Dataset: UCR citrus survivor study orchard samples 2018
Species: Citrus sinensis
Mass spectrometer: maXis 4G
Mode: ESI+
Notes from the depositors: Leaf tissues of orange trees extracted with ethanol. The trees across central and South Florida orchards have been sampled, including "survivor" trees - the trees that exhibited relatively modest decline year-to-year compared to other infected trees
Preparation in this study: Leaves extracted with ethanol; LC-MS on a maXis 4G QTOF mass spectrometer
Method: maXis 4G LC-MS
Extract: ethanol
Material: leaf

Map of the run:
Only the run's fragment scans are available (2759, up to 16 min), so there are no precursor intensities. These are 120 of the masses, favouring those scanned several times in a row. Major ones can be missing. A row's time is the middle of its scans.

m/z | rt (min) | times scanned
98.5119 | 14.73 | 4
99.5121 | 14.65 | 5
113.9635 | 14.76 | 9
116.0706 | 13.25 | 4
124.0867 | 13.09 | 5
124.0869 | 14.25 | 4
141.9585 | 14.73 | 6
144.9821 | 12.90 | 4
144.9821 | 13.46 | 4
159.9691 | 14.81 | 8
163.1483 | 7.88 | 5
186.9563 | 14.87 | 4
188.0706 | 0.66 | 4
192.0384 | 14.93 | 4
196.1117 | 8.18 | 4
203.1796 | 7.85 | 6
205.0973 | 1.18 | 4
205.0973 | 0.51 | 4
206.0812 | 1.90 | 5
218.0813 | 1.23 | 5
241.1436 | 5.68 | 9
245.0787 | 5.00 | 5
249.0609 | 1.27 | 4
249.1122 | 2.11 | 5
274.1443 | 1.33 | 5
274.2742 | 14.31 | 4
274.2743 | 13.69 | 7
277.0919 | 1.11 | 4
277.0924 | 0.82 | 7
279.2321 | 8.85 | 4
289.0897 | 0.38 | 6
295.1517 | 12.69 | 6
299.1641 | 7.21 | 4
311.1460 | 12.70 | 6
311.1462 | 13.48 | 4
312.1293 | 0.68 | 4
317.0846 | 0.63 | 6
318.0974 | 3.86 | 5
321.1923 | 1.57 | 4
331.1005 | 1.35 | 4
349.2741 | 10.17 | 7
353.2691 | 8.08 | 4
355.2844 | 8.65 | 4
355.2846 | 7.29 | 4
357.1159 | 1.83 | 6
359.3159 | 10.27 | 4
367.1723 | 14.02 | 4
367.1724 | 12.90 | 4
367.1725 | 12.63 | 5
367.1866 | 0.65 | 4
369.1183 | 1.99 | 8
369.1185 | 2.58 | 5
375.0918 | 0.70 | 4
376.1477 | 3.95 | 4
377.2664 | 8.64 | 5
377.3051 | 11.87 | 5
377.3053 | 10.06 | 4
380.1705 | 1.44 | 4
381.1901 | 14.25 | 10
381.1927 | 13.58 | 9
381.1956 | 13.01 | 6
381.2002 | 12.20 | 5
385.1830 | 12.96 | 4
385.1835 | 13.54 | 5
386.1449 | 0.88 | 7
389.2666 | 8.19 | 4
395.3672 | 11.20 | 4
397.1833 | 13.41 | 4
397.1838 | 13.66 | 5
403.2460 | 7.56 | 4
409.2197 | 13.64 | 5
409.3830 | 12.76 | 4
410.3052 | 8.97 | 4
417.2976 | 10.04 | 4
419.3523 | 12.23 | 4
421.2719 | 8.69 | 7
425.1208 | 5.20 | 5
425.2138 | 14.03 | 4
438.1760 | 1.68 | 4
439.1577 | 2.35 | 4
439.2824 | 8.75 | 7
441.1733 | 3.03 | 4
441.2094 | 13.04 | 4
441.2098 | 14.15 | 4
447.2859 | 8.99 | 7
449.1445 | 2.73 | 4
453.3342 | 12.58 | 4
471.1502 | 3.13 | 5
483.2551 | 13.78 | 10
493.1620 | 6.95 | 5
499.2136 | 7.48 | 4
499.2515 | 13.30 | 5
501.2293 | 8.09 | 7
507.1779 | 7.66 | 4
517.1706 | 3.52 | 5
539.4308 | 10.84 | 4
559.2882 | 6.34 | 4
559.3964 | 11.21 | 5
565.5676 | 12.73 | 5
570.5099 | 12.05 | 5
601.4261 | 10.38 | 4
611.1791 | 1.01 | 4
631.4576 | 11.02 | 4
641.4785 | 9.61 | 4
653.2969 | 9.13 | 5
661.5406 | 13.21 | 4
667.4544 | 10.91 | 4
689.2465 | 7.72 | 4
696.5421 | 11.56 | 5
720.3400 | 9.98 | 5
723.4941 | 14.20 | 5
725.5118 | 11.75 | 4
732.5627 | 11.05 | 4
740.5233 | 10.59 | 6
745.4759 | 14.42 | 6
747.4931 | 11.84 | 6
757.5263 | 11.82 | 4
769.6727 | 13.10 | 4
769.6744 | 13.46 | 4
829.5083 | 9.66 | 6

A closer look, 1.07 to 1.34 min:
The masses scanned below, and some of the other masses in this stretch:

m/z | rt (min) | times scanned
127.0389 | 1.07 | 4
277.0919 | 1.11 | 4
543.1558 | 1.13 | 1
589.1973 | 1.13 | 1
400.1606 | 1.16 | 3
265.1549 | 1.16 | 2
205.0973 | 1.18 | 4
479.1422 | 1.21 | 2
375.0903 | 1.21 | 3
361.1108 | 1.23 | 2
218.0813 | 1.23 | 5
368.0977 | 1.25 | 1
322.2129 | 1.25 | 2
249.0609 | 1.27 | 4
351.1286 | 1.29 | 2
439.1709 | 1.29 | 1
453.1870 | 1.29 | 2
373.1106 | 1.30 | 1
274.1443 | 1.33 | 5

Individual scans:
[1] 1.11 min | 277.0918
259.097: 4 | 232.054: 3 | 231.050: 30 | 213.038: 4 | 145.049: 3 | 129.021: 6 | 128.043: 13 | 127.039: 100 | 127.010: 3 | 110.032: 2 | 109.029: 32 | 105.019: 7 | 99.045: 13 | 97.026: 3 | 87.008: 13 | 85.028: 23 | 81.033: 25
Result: Composition C11H17O8+; not identified further. (p = 0.98).
Peak assignments: 81.033 C5H5O+; 85.028 C4H5O2+; 87.008 C3H3O3+; 99.045 C5H7O2+; 105.019 C3H5O4+; 109.029 C6H5O2+; 127.039 C6H7O3+; 231.050 C9H11O7+

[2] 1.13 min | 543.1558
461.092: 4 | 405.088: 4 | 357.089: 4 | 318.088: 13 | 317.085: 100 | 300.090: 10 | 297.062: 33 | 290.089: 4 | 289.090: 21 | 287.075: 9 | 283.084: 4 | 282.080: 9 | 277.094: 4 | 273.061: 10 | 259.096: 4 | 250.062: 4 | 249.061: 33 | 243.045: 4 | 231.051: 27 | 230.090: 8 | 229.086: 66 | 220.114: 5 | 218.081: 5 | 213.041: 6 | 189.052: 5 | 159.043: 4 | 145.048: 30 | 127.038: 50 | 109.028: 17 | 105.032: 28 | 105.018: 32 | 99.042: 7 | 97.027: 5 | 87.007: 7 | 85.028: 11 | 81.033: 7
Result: Ion formula probably C20H31O17+.

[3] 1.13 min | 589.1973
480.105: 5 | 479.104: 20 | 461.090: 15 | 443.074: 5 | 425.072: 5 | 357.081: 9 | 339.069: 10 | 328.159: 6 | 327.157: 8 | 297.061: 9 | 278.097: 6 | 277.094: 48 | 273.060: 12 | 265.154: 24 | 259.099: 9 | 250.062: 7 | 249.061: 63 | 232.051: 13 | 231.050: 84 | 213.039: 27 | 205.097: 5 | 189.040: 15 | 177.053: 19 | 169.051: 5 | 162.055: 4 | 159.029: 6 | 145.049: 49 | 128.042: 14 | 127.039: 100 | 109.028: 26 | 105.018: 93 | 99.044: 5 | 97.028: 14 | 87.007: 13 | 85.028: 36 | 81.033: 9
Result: Composition C22H37O18+; not identified further. (p = 0.97). Class: Organooxygen compounds.
Peak assignments: 81.033 C5H5O+; 85.028 C4H5O2+; 87.007 C3H3O3+; 97.028 C5H5O2+; 99.044 C5H7O2+; 105.018 C3H5O4+; 109.028 C6H5O2+; 127.039 C6H7O3+; 145.049 C6H9O4+; 159.029 C6H7O5+; 189.040 C7H9O6+; 213.039 C9H9O6+; 231.050 C9H11O7+; 249.061 C9H13O8+; 273.060 C11H13O8+; 297.061 C13H13O8+

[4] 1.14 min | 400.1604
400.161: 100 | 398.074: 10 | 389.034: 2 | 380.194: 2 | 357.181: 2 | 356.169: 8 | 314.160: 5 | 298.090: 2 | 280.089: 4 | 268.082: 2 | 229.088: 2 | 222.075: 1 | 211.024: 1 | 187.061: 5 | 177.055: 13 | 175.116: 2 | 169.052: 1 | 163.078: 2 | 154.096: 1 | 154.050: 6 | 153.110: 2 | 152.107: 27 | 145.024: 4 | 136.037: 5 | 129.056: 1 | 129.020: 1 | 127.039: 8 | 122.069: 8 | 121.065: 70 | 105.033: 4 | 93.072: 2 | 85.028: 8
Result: C18H26NO9+; most likely C18H25NO9 as [M+H]+. No structure assigned. (p = 0.94). Class: Organooxygen compounds.
Peak assignments: 85.028 C4H5O2+; 105.033 C7H5O+; 121.065 C8H9O+; 127.039 C6H7O3+; 152.107 C9H14NO+; 154.050 C7H8NO3+; 177.055 C10H9O3+; 314.160 C15H24NO6+; 400.161 C18H26NO9+ precursor
Structure candidates for C18H25NO9 [M+H]+, most likely first: CNCCc1ccc(OC2OC(COC(=O)CC(=O)O)C(O)C(O)C2O)cc1 (in silico), p=22%; not listed, p=78%

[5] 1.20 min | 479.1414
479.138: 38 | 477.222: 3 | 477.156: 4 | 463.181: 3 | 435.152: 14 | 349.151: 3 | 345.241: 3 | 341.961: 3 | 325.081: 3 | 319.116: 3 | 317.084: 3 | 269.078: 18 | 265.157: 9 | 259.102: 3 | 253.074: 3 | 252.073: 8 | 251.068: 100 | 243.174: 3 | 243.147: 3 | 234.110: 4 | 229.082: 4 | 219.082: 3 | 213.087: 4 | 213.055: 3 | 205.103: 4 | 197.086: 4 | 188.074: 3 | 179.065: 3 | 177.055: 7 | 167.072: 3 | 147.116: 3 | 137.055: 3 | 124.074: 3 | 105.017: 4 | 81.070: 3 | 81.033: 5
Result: Losses from the precursor: CO2 to 435.152. Fragments with one fitting formula: 81.033 C5H5O+.

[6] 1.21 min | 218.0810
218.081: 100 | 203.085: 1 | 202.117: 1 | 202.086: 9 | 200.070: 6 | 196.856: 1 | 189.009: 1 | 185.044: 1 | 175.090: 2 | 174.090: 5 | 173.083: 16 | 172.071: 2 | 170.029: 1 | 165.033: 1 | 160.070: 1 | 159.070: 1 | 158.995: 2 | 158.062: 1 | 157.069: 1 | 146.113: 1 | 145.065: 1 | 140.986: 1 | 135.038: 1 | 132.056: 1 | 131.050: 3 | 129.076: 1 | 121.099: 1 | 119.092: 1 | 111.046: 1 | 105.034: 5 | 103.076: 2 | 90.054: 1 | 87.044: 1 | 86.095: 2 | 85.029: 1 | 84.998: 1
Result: C12H12NO3+; most likely C12H11NO3 as [M+H]+. No structure assigned. A better scan would help confirm this. (p = 0.72).
Peak assignments: 87.044 C4H7O2+; 105.034 C7H5O+; 131.050 C9H7O+; 145.065 C10H9O+; 173.083 C11H11NO+•; 200.070 C12H10NO2+; 218.081 C12H12NO3+ precursor

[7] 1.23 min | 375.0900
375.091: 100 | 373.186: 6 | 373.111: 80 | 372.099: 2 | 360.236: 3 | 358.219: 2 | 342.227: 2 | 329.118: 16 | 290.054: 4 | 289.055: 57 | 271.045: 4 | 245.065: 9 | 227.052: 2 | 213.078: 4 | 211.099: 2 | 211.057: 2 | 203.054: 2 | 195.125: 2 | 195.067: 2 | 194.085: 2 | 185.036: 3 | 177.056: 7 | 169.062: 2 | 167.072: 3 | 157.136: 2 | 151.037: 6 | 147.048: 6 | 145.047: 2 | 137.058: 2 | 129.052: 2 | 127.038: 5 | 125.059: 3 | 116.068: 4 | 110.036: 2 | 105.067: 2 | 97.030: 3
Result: C13H20NaO11+; most likely C13H20O11 as [M+Na]+. No structure assigned.

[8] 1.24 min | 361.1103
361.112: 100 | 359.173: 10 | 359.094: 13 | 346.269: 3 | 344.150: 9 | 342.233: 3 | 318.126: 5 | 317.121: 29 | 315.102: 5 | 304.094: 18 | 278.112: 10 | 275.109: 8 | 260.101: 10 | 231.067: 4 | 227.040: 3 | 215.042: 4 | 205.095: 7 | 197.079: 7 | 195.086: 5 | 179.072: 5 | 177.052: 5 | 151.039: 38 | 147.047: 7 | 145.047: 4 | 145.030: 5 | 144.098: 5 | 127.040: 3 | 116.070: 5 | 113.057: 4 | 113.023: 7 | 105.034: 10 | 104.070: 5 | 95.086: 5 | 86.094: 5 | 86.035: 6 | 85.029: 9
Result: Ion formula probably C13H22NaO10+. This spectrum alone may not be enough to confirm it.

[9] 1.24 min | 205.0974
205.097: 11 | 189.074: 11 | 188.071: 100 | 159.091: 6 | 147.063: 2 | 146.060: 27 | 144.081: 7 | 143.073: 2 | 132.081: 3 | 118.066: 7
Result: Neutral formula C11H12N2O2 ([M+H]+); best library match Tryptophan, SMILES C(c1c[nH]c2ccccc12)C(N)C(=O)O. The spectrum does not separate it from O=C(O)CNCc1c[nH]c2ccccc12.
Peak assignments: 118.066 C8H8N+; 132.081 C9H10N+; 144.081 C10H10N+; 146.060 C9H8NO+; 159.091 C10H11N2+; 188.071 C11H10NO2+; 205.097 C11H13N2O2+ precursor

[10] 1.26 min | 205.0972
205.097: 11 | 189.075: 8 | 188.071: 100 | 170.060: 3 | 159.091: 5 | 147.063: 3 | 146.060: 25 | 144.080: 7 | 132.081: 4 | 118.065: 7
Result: Neutral formula C11H12N2O2 ([M+H]+); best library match Tryptophan, SMILES NC(Cc1c[nH]c2ccccc12)C(=O)O. The spectrum does not separate it from O=C(O)CNCc1c[nH]c2ccccc12.
Peak assignments: 118.065 C8H8N+; 132.081 C9H10N+; 144.080 C10H10N+; 146.060 C9H8NO+; 159.091 C10H11N2+; 170.060 C11H8NO+; 188.071 C11H10NO2+; 205.097 C11H13N2O2+ precursor

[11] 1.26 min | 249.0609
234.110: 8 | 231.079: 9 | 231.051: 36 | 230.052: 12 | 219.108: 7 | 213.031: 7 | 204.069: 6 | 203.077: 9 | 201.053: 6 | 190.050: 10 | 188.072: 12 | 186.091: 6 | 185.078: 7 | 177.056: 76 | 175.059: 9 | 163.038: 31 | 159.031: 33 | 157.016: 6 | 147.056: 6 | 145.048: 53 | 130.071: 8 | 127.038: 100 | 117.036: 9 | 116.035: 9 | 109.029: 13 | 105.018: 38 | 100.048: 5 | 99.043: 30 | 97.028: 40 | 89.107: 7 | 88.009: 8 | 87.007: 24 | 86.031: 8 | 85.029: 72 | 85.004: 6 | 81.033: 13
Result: Composition C9H13O8+; not identified further. (p = 0.97).
Peak assignments: 81.033 C5H5O+; 85.029 C4H5O2+; 87.007 C3H3O3+; 97.028 C5H5O2+; 105.018 C3H5O4+; 109.029 C6H5O2+; 127.038 C6H7O3+; 175.059 C7H11O5+; 231.051 C9H11O7+
Structure candidates, most likely first: O=C(O)CC(=O)OCC1OC(O)C(O)C(O)C1O as [M+H-H2O]+, p=11%; O=C1CC(=O)OC2C(O)C(O)OC(CO1)C2O as [M+H]+, p=3%; not listed, p=86%

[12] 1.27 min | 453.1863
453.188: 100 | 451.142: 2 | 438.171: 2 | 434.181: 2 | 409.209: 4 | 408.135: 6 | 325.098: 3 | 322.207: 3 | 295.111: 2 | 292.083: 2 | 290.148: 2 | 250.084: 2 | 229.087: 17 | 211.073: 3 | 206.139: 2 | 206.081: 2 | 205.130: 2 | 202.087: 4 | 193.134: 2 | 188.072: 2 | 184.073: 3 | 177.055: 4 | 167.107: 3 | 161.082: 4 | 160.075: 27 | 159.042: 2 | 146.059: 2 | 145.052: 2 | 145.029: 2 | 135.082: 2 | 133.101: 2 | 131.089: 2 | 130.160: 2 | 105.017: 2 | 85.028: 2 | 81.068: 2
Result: C21H29N2O9+; most likely C21H28N2O9 as [M+H]+. No structure assigned. A better scan would help confirm this. (p = 0.89).
Peak assignments: 85.028 C4H5O2+; 105.017 C3H5O4+; 133.101 C10H13+; 145.029 C9H5O2+; 146.059 C9H8NO+; 160.075 C10H10NO+; 167.107 C10H15O2+; 177.055 C10H9O3+; 193.134 C11H17N2O+; 202.087 C12H12NO2+; 206.081 C11H12NO3+; 206.139 C9H20NO4+; 453.188 C21H29N2O9+ precursor
Structure candidates for C21H28N2O9 [M+H]+, most likely first: CN(C)CCc1c[nH]c2ccc(OC3OC(COC(=O)CC(=O)O)C(O)C(O)C3O)cc12 (in silico), p=10%; CN(C)CCc1c[nH]c2cccc(OC3OC(COC(=O)CC(=O)O)C(O)C(O)C3O)c12 (in silico), p=5%; not listed, p=85%

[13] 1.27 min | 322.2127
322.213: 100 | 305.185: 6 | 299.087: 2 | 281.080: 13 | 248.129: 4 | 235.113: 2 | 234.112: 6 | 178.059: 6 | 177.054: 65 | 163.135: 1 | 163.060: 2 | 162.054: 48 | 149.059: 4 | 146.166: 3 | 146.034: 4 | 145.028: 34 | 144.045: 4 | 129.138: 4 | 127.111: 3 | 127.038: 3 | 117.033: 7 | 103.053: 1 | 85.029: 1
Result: C17H28N3O3+; most likely C17H27N3O3 as [M+H]+. No structure assigned. (p = 0.96).
Peak assignments: 117.033 C8H5O+; 129.138 C7H17N2+; 144.045 C9H6NO+; 145.028 C9H5O2+; 146.166 C7H20N3+; 149.059 C9H9O2+; 162.054 C9H8NO2+; 177.054 C10H9O3+; 234.112 C13H16NO3+; 248.129 C14H18NO3+; 305.185 C17H25N2O3+; 322.213 C17H28N3O3+ precursor

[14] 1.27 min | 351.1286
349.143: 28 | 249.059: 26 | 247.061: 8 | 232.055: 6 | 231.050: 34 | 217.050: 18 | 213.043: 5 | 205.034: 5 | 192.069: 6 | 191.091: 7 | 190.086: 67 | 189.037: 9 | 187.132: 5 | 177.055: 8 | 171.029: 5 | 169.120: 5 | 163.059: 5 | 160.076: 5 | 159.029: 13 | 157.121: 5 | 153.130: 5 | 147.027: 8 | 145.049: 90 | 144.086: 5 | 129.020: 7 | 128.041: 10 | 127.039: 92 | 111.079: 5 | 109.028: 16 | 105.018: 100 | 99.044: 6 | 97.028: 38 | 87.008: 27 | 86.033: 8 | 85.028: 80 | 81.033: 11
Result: C14H23O10+; most likely C14H22O10 as [M+H]+. No structure assigned. (p = 0.98).
Peak assignments: 81.033 C5H5O+; 85.028 C4H5O2+; 87.008 C3H3O3+; 97.028 C5H5O2+; 99.044 C5H7O2+; 105.018 C3H5O4+; 109.028 C6H5O2+; 111.079 C7H11O+; 127.039 C6H7O3+; 145.049 C6H9O4+; 159.029 C6H7O5+; 171.029 C7H7O5+; 177.055 C10H9O3+; 205.034 C7H9O7+; 217.050 C12H9O4+; 231.050 C9H11O7+

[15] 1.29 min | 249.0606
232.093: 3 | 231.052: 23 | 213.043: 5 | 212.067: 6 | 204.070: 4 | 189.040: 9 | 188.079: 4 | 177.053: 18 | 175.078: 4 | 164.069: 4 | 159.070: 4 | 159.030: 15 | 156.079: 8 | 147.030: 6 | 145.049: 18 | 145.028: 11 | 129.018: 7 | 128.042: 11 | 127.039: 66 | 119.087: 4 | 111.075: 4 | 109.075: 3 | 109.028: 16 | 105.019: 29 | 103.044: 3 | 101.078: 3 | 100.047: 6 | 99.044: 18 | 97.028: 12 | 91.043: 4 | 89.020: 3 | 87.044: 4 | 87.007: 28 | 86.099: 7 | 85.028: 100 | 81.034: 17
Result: Composition C9H13O8+; not identified further. (p = 0.97).
Peak assignments: 81.034 C5H5O+; 85.028 C4H5O2+; 87.007 C3H3O3+; 97.028 C5H5O2+; 99.044 C5H7O2+; 105.019 C3H5O4+; 109.028 C6H5O2+; 127.039 C6H7O3+; 129.018 C5H5O4+; 145.049 C6H9O4+; 147.030 C5H7O5+
Structure candidates, most likely first: O=C(O)CC(=O)OCC1OC(O)C(O)C(O)C1O as [M+H-H2O]+, p=12%; O=C1CC(=O)OC2C(O)C(O)OC(CO1)C2O as [M+H]+, p=3%; not listed, p=85%

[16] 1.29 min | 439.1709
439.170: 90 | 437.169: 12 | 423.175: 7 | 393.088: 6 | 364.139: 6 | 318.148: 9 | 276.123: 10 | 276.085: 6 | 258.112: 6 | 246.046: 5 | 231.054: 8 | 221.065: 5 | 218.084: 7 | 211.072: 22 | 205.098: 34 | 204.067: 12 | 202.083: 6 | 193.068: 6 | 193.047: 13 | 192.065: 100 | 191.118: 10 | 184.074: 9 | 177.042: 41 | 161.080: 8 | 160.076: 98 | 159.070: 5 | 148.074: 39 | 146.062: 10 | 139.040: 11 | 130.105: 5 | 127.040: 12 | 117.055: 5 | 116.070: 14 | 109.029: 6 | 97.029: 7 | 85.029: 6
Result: C20H27N2O9+; most likely C20H26N2O9 as [M+H]+. No structure assigned. (p = 0.86).
Peak assignments: 85.029 C4H5O2+; 97.029 C5H5O2+; 109.029 C6H5O2+; 116.070 C5H10NO2+; 117.055 C5H9O3+; 139.040 C7H7O3+; 160.076 C10H10NO+; 177.042 C9H7NO3+•; 191.118 C11H15N2O+; 192.065 C10H10NO3+; 211.072 C9H11N2O4+; 221.065 C8H13O7+; 258.112 C15H16NO3+; 276.123 C15H18NO4+; 364.139 C18H22NO7+; 439.170 C20H27N2O9+ precursor
Structure candidates for C20H26N2O9 [M+H]+, most likely first: CNCCc1c[nH]c2ccc(OC3OC(COC(=O)CC(=O)O)C(O)C(O)C3O)cc12 (in silico), p=12%; not listed, p=88%

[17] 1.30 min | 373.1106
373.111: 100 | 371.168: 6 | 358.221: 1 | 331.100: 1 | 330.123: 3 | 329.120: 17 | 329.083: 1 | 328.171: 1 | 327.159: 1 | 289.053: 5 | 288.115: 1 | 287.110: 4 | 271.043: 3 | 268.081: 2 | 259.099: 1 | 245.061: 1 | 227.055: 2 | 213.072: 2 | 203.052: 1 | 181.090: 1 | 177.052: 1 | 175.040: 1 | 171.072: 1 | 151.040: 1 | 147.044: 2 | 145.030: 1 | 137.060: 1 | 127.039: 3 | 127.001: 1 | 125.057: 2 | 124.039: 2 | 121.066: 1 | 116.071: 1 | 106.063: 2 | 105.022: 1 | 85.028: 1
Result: Comes out with scan 14, and together they fit one molecule, C14H22O10, as [M+H]+ there and [M+Na]+ here. So this ion is probably C14H22NaO10+.
Peak assignments: 85.028 C4H5O2+; 125.057 C5H10NaO2+; 127.039 C6H7O3+; 137.060 C8H9O2+; 147.044 C9H7O2+; 151.040 C8H7O3+; 177.052 C8H10NaO3+; 203.052 C6H12NaO6+; 227.055 C10H11O6+; 271.043 C9H12NaO8+; 287.110 C11H20NaO7+; 289.053 C9H14NaO9+; 329.120 C13H22NaO8+; 331.100 C12H20NaO9+; 373.111 C14H22NaO10+ precursor

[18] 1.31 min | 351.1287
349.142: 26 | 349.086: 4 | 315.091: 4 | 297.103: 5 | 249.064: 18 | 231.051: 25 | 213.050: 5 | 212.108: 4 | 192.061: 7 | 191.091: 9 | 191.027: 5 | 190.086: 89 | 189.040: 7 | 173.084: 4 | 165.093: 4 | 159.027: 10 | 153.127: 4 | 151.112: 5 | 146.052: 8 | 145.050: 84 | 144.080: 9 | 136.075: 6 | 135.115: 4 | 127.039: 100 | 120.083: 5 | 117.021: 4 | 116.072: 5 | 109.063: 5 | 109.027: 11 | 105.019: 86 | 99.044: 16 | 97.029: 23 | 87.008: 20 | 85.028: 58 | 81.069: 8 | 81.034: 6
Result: C14H23O10+; most likely C14H22O10 as [M+H]+. No structure assigned. (p = 0.96).
Peak assignments: 81.034 C5H5O+; 81.069 C6H9+; 85.028 C4H5O2+; 87.008 C3H3O3+; 97.029 C5H5O2+; 99.044 C5H7O2+; 105.019 C3H5O4+; 109.027 C6H5O2+; 127.039 C6H7O3+; 145.050 C6H9O4+; 151.112 C10H15O+

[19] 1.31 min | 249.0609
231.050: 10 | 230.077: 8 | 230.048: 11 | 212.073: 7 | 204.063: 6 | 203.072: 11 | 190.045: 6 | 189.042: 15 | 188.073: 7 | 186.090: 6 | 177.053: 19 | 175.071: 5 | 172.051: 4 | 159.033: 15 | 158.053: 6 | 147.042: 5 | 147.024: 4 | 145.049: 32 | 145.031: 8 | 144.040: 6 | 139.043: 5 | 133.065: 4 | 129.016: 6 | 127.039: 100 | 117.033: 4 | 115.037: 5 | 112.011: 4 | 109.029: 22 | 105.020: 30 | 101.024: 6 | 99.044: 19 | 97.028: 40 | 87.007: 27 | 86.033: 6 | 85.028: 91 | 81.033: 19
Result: Composition C9H13O8+; not identified further. (p = 0.97).
Peak assignments: 81.033 C5H5O+; 85.028 C4H5O2+; 87.007 C3H3O3+; 97.028 C5H5O2+; 99.044 C5H7O2+; 101.024 C4H5O3+; 109.029 C6H5O2+; 117.033 C8H5O+; 127.039 C6H7O3+; 145.049 C6H9O4+; 231.050 C9H11O7+
Structure candidates, most likely first: O=C(O)CC(=O)OCC1OC(O)C(O)C(O)C1O as [M+H-H2O]+, p=12%; O=C1CC(=O)OC2C(O)C(O)OC(CO1)C2O as [M+H]+, p=3%; not listed, p=85%

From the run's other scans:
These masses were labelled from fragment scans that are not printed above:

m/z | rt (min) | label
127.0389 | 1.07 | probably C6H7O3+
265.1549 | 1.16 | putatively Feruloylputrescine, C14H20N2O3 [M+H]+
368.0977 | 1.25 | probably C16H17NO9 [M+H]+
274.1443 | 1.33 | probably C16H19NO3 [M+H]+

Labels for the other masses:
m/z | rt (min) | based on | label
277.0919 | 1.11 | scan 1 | C11H17O8+
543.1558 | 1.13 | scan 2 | tentatively C20H31O17+
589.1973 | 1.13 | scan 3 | C22H37O18+
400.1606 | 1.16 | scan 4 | probably C18H25NO9 [M+H]+
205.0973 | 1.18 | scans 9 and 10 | putatively Tryptophan or an isomer, C11H12N2O2 [M+H]+
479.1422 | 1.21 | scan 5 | unknown
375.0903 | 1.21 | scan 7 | probably C13H20O11 [M+Na]+
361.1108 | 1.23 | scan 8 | tentatively C13H22NaO10+
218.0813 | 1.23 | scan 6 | probably C12H11NO3 [M+H]+
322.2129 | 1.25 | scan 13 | probably C17H27N3O3 [M+H]+
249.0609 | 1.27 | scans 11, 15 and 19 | C9H13O8+
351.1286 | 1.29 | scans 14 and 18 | probably C14H22O10 [M+H]+
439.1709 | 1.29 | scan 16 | probably C20H26N2O9 [M+H]+
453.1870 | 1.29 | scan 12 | probably C21H28N2O9 [M+H]+
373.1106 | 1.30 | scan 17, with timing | probably [M+Na]+ of the molecule that gives 351.1286 (C14H22O10)

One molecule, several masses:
- At 1.29 min, 2 masses probably come from one molecule, C14H22O10: 351.1286 [M+H]+ and 373.1106 [M+Na]+.